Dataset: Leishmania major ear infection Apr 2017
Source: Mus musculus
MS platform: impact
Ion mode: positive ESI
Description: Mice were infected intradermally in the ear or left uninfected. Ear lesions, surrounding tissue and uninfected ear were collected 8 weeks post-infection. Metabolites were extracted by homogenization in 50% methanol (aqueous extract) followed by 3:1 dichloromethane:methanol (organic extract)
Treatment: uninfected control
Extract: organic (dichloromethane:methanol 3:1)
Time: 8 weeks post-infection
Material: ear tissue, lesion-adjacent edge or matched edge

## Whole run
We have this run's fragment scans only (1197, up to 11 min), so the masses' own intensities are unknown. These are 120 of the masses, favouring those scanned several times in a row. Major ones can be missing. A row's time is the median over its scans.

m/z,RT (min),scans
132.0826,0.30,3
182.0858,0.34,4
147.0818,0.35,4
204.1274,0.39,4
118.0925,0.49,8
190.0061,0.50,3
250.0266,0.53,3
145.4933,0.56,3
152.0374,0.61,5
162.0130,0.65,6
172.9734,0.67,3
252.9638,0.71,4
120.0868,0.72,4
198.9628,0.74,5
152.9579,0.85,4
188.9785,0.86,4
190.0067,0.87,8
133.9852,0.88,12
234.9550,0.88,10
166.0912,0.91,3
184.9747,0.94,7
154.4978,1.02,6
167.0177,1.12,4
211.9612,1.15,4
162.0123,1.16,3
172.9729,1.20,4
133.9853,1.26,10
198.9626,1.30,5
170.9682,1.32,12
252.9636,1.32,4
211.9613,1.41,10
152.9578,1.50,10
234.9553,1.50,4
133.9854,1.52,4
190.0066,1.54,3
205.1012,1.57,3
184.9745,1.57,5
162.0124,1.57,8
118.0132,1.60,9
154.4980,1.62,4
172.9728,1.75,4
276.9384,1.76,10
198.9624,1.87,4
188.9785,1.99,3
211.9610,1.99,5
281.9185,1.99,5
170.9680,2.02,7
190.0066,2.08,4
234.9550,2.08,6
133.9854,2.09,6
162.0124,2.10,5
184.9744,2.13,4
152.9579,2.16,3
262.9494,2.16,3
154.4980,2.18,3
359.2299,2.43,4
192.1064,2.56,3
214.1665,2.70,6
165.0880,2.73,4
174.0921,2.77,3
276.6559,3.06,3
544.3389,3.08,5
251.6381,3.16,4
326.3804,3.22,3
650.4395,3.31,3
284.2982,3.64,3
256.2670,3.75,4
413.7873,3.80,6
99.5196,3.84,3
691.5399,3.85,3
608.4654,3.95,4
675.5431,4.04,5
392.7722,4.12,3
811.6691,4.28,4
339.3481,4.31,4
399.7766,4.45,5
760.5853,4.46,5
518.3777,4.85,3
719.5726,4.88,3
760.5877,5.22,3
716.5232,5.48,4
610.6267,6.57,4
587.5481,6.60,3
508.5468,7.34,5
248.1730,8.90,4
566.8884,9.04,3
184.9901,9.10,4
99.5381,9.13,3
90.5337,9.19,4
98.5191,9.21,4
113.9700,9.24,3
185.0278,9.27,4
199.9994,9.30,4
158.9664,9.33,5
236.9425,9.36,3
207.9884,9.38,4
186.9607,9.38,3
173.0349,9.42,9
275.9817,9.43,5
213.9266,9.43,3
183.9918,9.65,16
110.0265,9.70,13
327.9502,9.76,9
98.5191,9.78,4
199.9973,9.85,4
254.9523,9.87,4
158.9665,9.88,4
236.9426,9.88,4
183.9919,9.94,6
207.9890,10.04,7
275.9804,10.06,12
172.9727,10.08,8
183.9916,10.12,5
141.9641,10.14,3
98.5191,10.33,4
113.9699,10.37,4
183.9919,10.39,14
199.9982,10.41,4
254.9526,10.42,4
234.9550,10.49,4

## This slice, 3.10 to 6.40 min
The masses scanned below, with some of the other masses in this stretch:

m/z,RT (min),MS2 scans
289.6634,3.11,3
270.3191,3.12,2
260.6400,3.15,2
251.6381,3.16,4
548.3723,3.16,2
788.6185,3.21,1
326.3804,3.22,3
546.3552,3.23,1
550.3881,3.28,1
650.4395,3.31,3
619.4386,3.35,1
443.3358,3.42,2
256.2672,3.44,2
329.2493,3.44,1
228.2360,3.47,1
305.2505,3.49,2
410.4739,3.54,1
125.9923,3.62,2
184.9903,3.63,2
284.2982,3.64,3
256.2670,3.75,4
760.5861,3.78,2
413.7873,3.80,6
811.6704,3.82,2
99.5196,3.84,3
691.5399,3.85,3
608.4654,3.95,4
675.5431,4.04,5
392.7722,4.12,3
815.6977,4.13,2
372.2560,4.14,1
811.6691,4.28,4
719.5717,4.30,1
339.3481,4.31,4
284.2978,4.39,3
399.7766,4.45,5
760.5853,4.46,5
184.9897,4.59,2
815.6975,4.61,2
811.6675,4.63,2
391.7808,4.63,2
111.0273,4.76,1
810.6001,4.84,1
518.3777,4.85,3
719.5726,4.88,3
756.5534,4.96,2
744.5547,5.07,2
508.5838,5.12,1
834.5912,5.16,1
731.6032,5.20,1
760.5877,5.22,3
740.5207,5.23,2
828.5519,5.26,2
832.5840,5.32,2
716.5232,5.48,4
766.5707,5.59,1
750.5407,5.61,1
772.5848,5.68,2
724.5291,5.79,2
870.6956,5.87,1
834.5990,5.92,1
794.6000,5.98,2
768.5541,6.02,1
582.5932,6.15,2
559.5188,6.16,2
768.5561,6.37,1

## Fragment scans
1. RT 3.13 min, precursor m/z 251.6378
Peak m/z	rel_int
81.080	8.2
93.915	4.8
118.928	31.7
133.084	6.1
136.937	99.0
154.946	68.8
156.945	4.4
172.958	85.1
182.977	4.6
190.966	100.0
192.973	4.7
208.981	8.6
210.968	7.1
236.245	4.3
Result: Reads as inorganic or metal-containing ion. (p = 0.80)

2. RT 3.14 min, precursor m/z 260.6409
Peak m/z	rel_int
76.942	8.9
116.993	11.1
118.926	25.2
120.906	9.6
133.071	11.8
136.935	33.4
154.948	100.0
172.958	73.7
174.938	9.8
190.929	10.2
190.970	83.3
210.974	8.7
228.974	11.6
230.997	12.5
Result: Reads as inorganic or metal-containing ion. This scan alone may not settle the call. (p = 0.77)

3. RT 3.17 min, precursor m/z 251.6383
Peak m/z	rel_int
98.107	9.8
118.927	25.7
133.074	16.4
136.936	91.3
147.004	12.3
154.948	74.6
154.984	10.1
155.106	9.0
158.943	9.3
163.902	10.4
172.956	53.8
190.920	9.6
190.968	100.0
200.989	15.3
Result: Reads as inorganic or metal-containing ion. (p = 0.80)

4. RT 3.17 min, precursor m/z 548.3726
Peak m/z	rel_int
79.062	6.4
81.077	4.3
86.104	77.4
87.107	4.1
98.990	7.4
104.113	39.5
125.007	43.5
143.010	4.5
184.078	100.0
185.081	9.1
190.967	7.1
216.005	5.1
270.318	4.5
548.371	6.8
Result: A weak lead: LPC 20:2, C28H54NO7P, [M+H]+. Some main peaks are unassigned, so the spectrum may be mixed.

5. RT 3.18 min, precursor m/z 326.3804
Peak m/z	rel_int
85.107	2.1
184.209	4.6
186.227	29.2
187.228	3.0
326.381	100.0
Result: Tentative composition C22H48N+. This scan alone may not settle the call.

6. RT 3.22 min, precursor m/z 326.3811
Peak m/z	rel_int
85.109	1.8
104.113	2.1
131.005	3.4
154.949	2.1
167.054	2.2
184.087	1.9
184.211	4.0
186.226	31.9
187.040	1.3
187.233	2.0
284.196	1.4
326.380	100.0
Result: Composition C22H48N+; not identified further. This scan alone may not settle the call.

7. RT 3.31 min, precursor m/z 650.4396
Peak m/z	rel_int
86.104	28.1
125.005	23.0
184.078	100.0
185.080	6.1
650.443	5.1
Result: Tentative composition C33H65NO9P+. This scan alone may not settle the call. (p = 0.78).
Annotated peaks: m/z 184.078 C12H10NO+; m/z 650.443 C33H65NO9P+ precursor

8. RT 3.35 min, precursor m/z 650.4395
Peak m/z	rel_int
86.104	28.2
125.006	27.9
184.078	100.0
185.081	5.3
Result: Tentative composition C33H65NO9P+. This scan alone may not settle the call. (p = 0.77).
Annotated peaks: m/z 184.078 C12H10NO+

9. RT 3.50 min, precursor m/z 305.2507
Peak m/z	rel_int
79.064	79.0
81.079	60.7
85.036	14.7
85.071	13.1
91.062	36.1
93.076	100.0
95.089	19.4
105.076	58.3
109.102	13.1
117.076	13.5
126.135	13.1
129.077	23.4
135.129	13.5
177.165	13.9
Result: Unassigned.

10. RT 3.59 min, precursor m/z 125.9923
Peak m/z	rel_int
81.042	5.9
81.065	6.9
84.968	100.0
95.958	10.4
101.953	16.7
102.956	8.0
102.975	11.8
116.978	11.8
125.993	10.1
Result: Reads as inorganic or metal-containing ion. (p = 0.80)

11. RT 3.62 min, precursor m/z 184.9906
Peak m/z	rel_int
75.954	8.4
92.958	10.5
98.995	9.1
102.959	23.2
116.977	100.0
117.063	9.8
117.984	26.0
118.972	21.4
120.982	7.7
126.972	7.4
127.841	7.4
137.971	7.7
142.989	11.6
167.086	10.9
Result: Reads as inorganic or metal-containing ion. (p = 0.80)

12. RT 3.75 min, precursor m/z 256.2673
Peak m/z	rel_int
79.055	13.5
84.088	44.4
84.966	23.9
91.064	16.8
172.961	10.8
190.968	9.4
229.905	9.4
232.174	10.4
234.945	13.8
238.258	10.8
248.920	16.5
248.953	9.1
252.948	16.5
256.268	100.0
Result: Precursor loses H2O to 238.258.

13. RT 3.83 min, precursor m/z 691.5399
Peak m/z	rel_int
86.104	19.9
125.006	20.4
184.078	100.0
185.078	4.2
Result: Tentative composition C37H76N2O7P+. (p = 0.62).
Annotated peaks: m/z 184.078 C12H10NO+

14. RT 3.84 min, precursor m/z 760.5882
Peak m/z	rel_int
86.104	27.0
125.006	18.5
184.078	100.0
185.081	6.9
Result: Likely formula C42H82NO8P ([M+H]+, ion C42H83NO8P+). This scan alone may not settle the call. (p = 0.83).
Annotated peaks: m/z 184.078 C12H10NO+

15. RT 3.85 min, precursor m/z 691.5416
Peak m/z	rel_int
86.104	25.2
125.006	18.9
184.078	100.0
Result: Tentative composition C37H76N2O7P+. (p = 0.62).
Annotated peaks: m/z 184.078 C12H10NO+

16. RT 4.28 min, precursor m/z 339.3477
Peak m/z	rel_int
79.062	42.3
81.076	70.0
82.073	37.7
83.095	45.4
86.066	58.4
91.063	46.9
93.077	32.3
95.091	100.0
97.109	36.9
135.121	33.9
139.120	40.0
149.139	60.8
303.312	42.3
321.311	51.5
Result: No annotation.

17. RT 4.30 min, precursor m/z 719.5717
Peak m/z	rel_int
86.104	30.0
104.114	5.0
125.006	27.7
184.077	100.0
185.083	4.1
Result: A weak lead: SM 34:1;O3, C39H79N2O7P, [M+H]+. (p = 0.51).
Annotated peaks: m/z 184.077 C12H10NO+

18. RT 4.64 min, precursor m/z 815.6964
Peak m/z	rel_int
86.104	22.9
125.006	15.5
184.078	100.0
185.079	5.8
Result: A weak lead: SM 42:2;O2, C47H93N2O6P, [M+H]+. What was isolated is the M+2 isotope of that ion. (p = 0.60)

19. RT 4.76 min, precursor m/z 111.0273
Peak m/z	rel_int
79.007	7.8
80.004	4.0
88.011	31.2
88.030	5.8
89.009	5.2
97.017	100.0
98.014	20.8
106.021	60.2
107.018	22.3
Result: Tentative composition C6H7S+. Some main peaks are unassigned, so the spectrum may be mixed.

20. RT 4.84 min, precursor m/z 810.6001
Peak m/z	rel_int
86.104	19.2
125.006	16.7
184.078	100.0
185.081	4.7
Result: Likely formula C46H84NO8P ([M+H]+, ion C46H85NO8P+). (p = 0.95).
Annotated peaks: m/z 184.078 C12H10NO+

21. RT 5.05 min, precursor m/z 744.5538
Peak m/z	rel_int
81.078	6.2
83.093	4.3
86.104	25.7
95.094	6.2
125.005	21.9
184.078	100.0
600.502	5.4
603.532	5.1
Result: Composition C41H79NO8P+; not identified further. (p = 0.98).
Annotated peaks: m/z 184.078 C12H10NO+; m/z 600.502 C38H66NO4+

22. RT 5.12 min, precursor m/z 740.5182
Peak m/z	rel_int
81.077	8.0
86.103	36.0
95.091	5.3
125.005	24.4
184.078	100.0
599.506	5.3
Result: Composition C41H75NO8P+; not identified further. (p = 0.96).
Annotated peaks: m/z 184.078 C12H10NO+; m/z 599.506 C39H67O4+

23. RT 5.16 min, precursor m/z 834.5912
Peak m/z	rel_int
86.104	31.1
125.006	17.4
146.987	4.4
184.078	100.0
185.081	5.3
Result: A weak lead: PC 40:7, C48H82NO8P, [M+H]+. What was isolated is the M+2 isotope of that ion. (p = 0.68)

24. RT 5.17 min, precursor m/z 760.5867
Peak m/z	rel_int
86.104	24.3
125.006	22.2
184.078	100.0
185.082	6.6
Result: Likely formula C42H82NO8P ([M+H]+, ion C42H83NO8P+). This scan alone may not settle the call. (p = 0.88).
Annotated peaks: m/z 184.078 C12H10NO+

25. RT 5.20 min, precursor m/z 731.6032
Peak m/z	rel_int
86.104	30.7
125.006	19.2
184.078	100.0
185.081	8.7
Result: Composition C41H84N2O6P+; not identified further. (p = 0.99).
Annotated peaks: m/z 184.078 C12H10NO+

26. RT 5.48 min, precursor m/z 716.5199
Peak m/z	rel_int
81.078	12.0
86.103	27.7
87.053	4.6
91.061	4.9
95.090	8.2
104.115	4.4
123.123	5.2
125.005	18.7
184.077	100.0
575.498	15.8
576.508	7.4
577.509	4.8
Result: Composition C39H75NO8P+; not identified further. (p = 0.99).
Annotated peaks: m/z 184.077 C12H10NO+

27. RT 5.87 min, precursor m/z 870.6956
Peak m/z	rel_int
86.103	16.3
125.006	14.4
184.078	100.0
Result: Lipid PC 42:2 (C50H96NO8P, [M+H]+); chains and positions are not fixed. (p = 0.92).
Annotated peaks: m/z 184.078 C12H10NO+

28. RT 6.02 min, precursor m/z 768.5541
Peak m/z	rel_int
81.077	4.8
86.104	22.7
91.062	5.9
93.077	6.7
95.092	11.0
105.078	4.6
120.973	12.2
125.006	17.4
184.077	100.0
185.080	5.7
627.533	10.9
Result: Composition C43H79NO8P+; not identified further. (p = 0.99).
Annotated peaks: m/z 184.077 C12H10NO+

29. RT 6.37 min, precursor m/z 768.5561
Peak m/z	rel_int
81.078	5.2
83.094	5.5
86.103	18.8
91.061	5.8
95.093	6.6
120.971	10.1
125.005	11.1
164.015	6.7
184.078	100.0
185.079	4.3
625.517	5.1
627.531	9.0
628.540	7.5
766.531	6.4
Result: Composition C43H79NO8P+; not identified further. (p = 0.95).
Annotated peaks: m/z 184.078 C12H10NO+

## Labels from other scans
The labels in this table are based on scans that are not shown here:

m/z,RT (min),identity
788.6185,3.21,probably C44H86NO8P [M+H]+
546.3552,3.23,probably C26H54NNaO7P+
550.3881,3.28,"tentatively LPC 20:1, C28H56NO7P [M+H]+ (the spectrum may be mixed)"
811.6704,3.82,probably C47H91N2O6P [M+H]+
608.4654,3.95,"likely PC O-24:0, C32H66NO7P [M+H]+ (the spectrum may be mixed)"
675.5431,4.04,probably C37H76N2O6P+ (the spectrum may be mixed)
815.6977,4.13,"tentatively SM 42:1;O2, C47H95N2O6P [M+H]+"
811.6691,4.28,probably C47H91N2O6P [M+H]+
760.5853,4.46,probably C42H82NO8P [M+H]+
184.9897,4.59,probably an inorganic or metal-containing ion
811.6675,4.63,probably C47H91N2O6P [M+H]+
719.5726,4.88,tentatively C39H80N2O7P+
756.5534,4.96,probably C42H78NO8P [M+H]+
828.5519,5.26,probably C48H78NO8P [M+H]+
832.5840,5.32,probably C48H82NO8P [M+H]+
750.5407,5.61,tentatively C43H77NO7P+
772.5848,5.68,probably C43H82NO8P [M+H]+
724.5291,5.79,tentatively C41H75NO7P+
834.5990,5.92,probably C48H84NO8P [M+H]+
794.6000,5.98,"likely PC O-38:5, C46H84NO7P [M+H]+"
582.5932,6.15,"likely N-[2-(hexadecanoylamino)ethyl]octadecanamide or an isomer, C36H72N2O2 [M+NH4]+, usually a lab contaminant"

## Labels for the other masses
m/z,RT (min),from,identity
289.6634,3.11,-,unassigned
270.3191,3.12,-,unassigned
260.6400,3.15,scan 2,probably an inorganic or metal-containing ion
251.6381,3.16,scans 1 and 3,probably an inorganic or metal-containing ion
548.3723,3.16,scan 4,"tentatively LPC 20:2, C28H54NO7P [M+H]+ (the spectrum may be mixed)"
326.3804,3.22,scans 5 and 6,tentatively C22H48N+
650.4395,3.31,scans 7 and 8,tentatively C33H65NO9P+
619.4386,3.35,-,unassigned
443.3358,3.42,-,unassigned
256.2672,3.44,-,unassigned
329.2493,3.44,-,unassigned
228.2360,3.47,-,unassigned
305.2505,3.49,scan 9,unassigned
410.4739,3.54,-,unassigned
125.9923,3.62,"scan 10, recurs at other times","probably an inorganic or metal-containing ion (perhaps background, or a peak's tail)"
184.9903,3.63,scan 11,probably an inorganic or metal-containing ion
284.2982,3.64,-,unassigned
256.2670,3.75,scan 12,unassigned
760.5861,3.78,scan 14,probably C42H82NO8P [M+H]+
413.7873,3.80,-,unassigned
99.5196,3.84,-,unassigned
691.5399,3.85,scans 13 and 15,tentatively C37H76N2O7P+
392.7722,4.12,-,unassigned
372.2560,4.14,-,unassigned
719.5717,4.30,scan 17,"tentatively SM 34:1;O3, C39H79N2O7P [M+H]+"
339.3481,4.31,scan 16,unassigned
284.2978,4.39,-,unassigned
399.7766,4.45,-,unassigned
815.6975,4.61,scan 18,perhaps an isotope peak of C47H94N2O6P+
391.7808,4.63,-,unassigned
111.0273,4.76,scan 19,tentatively C6H7S+ (the spectrum may be mixed)
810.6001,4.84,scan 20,probably C46H84NO8P [M+H]+
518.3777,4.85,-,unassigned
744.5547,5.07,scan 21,C41H79NO8P+
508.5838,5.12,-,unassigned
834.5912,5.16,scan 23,perhaps an isotope peak of C48H83NO8P+
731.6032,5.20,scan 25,C41H84N2O6P+
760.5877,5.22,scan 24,probably C42H82NO8P [M+H]+
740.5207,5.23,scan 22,C41H75NO8P+
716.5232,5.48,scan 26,C39H75NO8P+
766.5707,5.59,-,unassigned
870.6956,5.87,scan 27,"PC 42:2, C50H96NO8P [M+H]+"
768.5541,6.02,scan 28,C43H79NO8P+
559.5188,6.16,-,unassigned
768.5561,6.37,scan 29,C43H79NO8P+